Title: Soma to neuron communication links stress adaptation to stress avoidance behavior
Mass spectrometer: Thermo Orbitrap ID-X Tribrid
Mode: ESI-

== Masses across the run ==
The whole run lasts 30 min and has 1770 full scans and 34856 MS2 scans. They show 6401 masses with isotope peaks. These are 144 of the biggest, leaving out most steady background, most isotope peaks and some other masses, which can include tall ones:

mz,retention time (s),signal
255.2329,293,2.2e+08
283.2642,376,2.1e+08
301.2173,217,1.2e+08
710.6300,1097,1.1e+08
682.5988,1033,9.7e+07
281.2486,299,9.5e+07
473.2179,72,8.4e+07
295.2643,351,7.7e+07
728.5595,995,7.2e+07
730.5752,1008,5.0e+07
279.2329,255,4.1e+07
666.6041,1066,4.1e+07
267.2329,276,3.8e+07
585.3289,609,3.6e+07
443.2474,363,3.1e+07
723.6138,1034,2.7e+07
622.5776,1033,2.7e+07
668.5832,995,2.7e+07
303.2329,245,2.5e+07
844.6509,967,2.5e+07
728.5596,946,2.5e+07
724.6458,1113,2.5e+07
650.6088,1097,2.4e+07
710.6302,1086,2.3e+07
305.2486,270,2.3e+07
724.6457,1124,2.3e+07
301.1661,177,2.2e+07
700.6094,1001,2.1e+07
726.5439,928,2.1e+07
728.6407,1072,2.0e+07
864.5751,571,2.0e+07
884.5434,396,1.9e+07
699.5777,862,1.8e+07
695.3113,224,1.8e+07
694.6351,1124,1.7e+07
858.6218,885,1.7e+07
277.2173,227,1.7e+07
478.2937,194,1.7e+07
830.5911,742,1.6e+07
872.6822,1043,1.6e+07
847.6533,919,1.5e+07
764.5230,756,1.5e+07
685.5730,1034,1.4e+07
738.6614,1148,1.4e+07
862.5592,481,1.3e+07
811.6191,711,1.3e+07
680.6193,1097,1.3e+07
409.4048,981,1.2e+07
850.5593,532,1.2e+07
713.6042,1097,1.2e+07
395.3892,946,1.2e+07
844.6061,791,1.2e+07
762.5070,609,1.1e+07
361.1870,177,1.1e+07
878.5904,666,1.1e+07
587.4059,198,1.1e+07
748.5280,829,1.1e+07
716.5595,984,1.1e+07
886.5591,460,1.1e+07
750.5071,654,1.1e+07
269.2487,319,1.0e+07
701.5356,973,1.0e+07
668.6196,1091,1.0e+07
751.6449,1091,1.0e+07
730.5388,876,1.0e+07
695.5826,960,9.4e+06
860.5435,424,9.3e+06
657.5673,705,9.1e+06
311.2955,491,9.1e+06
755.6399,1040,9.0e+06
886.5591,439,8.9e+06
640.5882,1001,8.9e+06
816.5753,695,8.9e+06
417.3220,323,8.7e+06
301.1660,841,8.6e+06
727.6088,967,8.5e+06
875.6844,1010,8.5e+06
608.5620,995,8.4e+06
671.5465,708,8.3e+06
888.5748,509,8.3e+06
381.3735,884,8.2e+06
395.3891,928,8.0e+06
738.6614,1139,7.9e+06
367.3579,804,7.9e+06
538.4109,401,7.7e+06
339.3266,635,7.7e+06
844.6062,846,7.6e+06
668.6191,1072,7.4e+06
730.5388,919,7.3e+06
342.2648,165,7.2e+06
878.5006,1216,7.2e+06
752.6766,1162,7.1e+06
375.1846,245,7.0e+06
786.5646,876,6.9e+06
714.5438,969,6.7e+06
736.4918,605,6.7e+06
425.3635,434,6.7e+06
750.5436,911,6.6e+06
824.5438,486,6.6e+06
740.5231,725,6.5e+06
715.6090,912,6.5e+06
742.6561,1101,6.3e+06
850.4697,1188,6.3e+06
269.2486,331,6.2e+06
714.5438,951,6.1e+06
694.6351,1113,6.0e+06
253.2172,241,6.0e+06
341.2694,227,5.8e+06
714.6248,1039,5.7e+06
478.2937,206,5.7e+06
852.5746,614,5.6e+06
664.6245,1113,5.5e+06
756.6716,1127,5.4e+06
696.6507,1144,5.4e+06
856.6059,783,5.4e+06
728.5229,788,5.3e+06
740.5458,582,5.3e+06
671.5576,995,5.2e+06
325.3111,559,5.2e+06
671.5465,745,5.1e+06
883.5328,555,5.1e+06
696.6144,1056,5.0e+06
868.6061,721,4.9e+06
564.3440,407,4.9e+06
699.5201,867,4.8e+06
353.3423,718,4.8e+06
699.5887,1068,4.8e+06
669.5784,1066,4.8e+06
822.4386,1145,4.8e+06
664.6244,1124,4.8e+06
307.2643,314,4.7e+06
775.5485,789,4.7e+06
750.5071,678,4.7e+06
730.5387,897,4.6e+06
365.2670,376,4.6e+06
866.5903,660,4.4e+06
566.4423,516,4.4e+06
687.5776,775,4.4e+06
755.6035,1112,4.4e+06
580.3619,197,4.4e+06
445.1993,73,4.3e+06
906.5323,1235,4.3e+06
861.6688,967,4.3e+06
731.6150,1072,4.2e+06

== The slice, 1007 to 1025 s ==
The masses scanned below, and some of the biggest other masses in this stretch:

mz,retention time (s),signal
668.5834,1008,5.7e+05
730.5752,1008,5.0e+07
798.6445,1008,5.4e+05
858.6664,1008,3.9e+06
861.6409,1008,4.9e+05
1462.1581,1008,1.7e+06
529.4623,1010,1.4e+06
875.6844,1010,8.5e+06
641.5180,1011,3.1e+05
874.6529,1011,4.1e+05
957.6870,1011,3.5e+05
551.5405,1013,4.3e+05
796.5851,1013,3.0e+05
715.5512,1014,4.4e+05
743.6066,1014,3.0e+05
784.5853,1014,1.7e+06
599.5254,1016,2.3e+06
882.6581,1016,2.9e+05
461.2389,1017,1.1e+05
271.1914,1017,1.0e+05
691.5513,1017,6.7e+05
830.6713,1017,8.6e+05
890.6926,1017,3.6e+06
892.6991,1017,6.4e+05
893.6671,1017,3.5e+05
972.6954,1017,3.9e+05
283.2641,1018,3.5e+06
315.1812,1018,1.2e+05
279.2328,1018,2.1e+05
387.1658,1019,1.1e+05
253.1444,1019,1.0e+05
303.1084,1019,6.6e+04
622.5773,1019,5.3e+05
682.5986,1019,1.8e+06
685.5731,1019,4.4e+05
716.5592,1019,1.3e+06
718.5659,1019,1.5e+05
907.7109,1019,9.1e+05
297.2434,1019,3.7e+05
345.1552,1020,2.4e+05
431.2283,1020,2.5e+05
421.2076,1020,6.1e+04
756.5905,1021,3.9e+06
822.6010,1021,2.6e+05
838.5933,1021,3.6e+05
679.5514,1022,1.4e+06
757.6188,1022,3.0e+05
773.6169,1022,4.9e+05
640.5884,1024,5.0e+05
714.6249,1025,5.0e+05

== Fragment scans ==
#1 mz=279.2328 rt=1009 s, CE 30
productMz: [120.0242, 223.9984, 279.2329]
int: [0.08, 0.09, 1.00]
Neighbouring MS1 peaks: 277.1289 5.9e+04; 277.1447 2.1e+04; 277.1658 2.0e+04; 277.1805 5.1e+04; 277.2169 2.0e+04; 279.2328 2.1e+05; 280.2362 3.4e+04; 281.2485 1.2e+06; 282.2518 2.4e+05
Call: Ion formula probably C18H31O2-. A better scan would help confirm this.

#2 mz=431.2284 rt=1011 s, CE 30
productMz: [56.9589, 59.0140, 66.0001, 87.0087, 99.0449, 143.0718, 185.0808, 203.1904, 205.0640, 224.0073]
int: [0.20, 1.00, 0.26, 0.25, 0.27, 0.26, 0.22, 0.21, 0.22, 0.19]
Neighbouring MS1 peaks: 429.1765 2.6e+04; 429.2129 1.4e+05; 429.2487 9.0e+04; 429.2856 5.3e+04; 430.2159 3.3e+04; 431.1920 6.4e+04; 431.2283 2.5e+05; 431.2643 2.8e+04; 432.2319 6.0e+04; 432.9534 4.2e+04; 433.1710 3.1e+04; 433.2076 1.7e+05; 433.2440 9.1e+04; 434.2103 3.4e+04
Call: Ion formula C21H35O9-; adduct and structure open. A better scan would help confirm this. Estimated probability 0.93.
Fragment ions: 59.0140 C2H3O2-; 87.0087 C3H3O3-; 99.0449 C5H7O2-; 143.0718 C7H11O3-

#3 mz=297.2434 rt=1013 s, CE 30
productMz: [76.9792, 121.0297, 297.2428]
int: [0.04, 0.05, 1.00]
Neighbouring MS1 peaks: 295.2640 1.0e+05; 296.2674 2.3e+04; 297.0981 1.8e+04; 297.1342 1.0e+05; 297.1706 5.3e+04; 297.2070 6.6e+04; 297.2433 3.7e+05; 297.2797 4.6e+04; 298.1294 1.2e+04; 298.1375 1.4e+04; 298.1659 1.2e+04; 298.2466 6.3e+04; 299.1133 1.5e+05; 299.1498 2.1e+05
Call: Ion formula C18H33O3-; adduct and structure open. A better scan would help confirm this.

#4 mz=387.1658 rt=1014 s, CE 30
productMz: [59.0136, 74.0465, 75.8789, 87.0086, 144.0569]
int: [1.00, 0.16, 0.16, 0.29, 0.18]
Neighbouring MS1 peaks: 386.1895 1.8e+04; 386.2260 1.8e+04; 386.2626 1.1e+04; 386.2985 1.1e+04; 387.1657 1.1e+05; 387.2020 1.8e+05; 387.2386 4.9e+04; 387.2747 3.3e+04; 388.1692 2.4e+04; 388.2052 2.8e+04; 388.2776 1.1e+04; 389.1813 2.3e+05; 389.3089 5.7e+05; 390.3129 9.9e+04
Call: Ion formula probably C18H27O9-. Estimated probability 0.89. The spectrum may be mixed.
Fragment ions: 59.0136 C2H3O2-; 87.0086 C3H3O3-

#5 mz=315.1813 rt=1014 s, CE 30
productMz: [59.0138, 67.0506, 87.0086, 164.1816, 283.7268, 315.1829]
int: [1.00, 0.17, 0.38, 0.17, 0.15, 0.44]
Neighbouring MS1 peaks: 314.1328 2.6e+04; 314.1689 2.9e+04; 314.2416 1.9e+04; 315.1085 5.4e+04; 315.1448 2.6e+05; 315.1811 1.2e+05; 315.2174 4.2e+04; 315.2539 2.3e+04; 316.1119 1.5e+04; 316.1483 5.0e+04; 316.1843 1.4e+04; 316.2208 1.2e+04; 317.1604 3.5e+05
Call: Ion formula probably C16H27O6-. Estimated probability 0.85. The spectrum may be mixed.
Fragment ions: 59.0138 C2H3O2-; 87.0086 C3H3O3-; 315.1829 precursor

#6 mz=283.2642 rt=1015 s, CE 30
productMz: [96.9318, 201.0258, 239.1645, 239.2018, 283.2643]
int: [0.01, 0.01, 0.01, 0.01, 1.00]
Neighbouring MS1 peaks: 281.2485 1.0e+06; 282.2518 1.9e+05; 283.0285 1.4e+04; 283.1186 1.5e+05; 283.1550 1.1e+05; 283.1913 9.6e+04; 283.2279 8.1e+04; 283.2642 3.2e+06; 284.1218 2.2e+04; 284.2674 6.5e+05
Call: Ion formula probably C18H35O2-.

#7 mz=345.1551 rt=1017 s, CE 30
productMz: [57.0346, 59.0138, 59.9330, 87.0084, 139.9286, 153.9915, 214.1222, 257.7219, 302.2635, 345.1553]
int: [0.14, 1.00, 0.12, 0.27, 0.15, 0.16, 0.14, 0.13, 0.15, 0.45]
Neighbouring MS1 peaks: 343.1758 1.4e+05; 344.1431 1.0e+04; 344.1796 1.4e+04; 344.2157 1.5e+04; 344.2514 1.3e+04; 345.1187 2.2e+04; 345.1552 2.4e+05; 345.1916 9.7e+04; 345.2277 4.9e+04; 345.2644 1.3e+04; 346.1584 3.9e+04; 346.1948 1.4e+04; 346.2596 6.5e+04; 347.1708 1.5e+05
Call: Ion formula C16H25O8-; adduct and structure open. Estimated probability 0.97.
Fragment ions: 57.0346 C3H5O-; 59.0138 C2H3O2-; 87.0084 C3H3O3-; 345.1553 precursor

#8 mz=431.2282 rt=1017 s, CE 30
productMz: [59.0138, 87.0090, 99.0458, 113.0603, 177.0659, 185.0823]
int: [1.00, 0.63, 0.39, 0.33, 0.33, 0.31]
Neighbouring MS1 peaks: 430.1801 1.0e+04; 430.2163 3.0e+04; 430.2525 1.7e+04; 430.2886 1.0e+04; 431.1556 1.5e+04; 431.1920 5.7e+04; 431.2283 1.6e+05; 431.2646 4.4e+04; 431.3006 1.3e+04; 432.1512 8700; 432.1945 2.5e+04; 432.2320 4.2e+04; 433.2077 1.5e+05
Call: Ion formula C21H35O9-; adduct and structure open. Estimated probability 0.95.
Fragment ions: 59.0138 C2H3O2-; 87.0090 C3H3O3-; 99.0458 C5H7O2-; 113.0603 C6H9O2-; 185.0823 C9H13O4-

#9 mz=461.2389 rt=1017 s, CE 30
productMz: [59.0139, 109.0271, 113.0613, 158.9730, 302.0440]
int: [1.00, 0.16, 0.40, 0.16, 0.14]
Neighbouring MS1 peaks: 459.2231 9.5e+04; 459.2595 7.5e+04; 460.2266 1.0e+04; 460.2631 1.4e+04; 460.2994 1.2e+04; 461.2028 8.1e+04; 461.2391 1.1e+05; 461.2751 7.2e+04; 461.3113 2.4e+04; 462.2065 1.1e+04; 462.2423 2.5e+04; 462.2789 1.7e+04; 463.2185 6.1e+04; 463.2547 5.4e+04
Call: Ion formula probably C22H37O10-. Estimated probability 0.89. The spectrum may be mixed.
Fragment ions: 59.0139 C2H3O2-; 113.0613 C6H9O2-

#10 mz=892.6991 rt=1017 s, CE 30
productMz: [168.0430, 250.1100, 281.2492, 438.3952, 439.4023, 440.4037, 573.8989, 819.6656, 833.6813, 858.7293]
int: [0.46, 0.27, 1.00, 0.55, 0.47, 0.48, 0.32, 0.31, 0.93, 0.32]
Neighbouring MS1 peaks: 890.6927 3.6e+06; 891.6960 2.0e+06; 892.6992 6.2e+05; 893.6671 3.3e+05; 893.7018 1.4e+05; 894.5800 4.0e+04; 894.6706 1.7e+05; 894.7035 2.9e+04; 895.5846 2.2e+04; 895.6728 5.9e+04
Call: Ion formula probably C49H96NO12-. The selected precursor is its M+2 isotope peak. Estimated probability 0.52.

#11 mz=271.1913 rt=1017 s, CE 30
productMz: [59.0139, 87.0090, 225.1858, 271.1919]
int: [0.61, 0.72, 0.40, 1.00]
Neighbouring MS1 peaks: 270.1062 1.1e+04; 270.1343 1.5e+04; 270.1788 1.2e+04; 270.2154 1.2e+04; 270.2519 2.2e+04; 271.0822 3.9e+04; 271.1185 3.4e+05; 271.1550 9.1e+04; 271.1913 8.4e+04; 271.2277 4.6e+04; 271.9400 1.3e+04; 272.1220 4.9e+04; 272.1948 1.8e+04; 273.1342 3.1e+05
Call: Ion formula C15H27O4-; adduct and structure open. Estimated probability 0.94.
Fragment ions: 59.0139 C2H3O2-; 87.0090 C3H3O3-; 225.1858 C14H25O2- (CH2O2 lost); 271.1919 precursor

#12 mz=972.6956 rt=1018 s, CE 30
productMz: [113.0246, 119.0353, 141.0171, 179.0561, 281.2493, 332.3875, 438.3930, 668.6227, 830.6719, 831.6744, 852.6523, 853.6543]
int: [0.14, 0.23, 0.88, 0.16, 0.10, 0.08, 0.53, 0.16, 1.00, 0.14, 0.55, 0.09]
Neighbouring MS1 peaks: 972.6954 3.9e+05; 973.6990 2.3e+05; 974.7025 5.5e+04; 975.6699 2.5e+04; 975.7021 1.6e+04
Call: No confident match or formula.

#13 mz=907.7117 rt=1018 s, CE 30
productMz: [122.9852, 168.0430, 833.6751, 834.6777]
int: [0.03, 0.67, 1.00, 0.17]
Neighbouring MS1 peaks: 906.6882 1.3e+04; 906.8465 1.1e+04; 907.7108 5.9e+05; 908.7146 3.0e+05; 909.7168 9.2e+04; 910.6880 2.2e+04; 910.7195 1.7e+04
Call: Ion C49H100N2O10P-, likely [M+CH3COO]- of C47H97N2O8P; structure open. Estimated probability 0.75.
Fragment ions: 168.0430 C4H11NO4P-; 833.6751 C46H94N2O8P- (C3H6O2 lost)

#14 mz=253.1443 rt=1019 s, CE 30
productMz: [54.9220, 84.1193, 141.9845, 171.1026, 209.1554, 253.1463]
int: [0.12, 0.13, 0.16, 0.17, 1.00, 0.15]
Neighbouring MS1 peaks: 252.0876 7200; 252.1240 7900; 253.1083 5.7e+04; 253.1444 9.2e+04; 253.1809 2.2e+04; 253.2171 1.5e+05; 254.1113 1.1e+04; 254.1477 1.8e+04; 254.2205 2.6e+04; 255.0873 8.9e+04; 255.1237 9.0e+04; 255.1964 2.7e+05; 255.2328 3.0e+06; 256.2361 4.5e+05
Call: Ion C14H21O4-, likely [M-H]- of C14H22O4; structure open. Estimated probability 0.82. The spectrum may be mixed.
Fragment ions: 171.1026 C9H15O3- (C5H6O lost); 209.1554 C13H21O2- (CO2 lost); 253.1463 precursor
Chance of each structure for C14H22O4 [M-H]-: 0.26 C=C1C(=O)OC(CCCCCCCC)C1C(=O)O; 0.04 4-methyl-2-octyl-5-oxo-2H-furan-3-carboxylic acid, CCCCCCCCC1OC(=O)C(C)=C1C(=O)O; 0.70 other

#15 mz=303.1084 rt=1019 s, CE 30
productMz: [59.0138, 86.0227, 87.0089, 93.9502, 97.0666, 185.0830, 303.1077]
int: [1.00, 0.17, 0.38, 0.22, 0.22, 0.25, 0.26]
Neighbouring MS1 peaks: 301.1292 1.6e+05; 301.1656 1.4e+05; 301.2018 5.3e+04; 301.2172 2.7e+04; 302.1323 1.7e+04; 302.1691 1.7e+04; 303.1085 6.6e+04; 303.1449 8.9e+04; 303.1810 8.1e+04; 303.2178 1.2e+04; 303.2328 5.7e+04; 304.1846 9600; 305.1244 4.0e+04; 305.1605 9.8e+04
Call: Ion formula probably C13H19O8-. Estimated probability 0.57. The spectrum may be mixed.
Fragment ions: 59.0138 C2H3O2-; 87.0089 C3H3O3-; 97.0666 C6H9O-; 303.1077 precursor

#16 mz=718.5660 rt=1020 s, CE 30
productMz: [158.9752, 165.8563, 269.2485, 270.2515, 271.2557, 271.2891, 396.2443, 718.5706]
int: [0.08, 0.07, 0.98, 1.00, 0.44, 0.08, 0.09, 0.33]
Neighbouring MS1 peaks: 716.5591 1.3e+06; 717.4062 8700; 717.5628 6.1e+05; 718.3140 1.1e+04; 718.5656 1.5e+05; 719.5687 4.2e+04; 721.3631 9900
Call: Ion formula probably C40H79NO7P-. The selected precursor is its M+2 isotope peak. Estimated probability 0.73.

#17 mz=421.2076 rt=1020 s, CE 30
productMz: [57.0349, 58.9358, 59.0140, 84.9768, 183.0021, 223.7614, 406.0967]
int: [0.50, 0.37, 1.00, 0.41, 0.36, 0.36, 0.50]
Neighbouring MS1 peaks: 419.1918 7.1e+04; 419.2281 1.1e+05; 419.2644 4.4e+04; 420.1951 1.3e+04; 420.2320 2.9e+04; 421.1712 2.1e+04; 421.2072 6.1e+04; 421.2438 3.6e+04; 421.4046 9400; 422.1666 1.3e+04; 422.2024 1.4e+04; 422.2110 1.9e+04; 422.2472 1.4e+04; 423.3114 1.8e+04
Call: Ion formula probably C19H33O10-. A better scan would help confirm this. Much of the strong signal is not assigned to this ion. The spectrum may be mixed.

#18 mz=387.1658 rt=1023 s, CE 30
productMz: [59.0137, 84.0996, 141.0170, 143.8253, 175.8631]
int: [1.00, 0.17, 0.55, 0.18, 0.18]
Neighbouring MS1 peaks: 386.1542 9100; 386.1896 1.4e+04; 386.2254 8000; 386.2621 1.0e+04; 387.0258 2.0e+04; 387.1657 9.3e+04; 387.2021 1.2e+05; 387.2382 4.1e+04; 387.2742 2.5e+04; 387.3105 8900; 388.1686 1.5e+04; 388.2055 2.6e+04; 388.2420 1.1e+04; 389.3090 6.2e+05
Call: Ion formula probably C18H27O9-. The spectrum may be mixed.

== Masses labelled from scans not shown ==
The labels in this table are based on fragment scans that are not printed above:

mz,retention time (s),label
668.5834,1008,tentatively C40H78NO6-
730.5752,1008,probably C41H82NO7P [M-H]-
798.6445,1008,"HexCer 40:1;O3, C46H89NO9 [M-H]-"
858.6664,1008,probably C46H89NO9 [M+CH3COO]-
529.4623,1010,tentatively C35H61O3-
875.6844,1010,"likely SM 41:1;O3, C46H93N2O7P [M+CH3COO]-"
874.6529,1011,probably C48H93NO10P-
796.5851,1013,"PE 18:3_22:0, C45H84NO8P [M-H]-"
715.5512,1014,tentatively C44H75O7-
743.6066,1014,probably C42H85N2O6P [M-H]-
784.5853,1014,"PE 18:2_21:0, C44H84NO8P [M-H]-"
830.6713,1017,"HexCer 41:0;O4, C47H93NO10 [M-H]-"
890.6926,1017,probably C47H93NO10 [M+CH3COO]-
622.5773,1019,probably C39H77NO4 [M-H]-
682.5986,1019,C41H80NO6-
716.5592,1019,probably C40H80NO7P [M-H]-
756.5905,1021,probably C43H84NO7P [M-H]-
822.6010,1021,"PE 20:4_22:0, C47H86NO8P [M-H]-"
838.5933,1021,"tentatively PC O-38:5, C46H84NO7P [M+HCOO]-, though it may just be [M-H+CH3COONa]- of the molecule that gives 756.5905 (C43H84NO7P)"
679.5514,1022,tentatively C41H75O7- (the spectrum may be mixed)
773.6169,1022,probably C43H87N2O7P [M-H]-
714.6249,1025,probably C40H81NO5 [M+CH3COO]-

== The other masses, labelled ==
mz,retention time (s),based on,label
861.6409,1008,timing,probably [M+NO3]- of the molecule that gives 798.6445 (HexCer 40:1;O3)
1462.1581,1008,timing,probably [2M-H]- of the molecule that gives 730.5752 (C41H82NO7P)
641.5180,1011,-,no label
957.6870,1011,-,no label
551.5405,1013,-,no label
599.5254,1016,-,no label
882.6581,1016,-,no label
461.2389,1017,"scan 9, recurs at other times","tentatively C22H37O10- (the spectrum may be mixed) (perhaps background, or a peak's tail)"
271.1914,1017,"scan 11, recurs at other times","C15H27O4- (perhaps background, or a peak's tail)"
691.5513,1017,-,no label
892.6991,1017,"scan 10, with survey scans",probably an isotope peak of 890.6926
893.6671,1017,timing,probably [M+NO3]- of the molecule that gives 830.6713 (HexCer 41:0;O4)
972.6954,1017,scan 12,no label
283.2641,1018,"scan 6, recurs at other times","tentatively C18H35O2- (perhaps background, or a peak's tail)"
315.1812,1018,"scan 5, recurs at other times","tentatively C16H27O6- (the spectrum may be mixed) (perhaps background, or a peak's tail)"
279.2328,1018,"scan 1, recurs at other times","tentatively C18H31O2- (perhaps background, or a peak's tail)"
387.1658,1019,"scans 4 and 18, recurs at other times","tentatively C18H27O9- (the spectrum may be mixed) (perhaps background, or a peak's tail)"
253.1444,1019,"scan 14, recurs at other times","probably C14H22O4 [M-H]- (the spectrum may be mixed) (perhaps background, or a peak's tail)"
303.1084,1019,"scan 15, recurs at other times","tentatively C13H19O8- (the spectrum may be mixed) (perhaps background, or a peak's tail)"
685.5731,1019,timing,probably [M+NO3]- of the molecule that gives 622.5773 (C39H77NO4)
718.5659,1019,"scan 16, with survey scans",probably an isotope peak of 716.5592
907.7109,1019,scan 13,probably C47H97N2O8P [M+CH3COO]-
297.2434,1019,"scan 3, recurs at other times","probably C18H33O3- (perhaps background, or a peak's tail)"
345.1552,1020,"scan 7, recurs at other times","C16H25O8- (perhaps background, or a peak's tail)"
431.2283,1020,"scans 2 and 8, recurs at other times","probably C21H35O9- (perhaps background, or a peak's tail)"
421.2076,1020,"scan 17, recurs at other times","tentatively C19H33O10- (the spectrum may be mixed) (perhaps background, or a peak's tail)"
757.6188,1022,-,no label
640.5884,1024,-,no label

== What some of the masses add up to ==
- At 1008 s, 2 masses probably come from one molecule, HexCer 40:1;O3 (C46H89NO9): 798.6445 [M-H]- and 861.6409 [M+NO3]-.
- At 1008 s, 2 masses probably come from one molecule, C41H82NO7P: 730.5752 [M-H]- and 1462.1581 [2M-H]-.
- At 1017 s, 2 masses probably come from one molecule, HexCer 41:0;O4 (C47H93NO10): 830.6713 [M-H]- and 893.6671 [M+NO3]-.
- At 1019 s, 2 masses probably come from one molecule, C39H77NO4: 622.5773 [M-H]- and 685.5731 [M+NO3]-.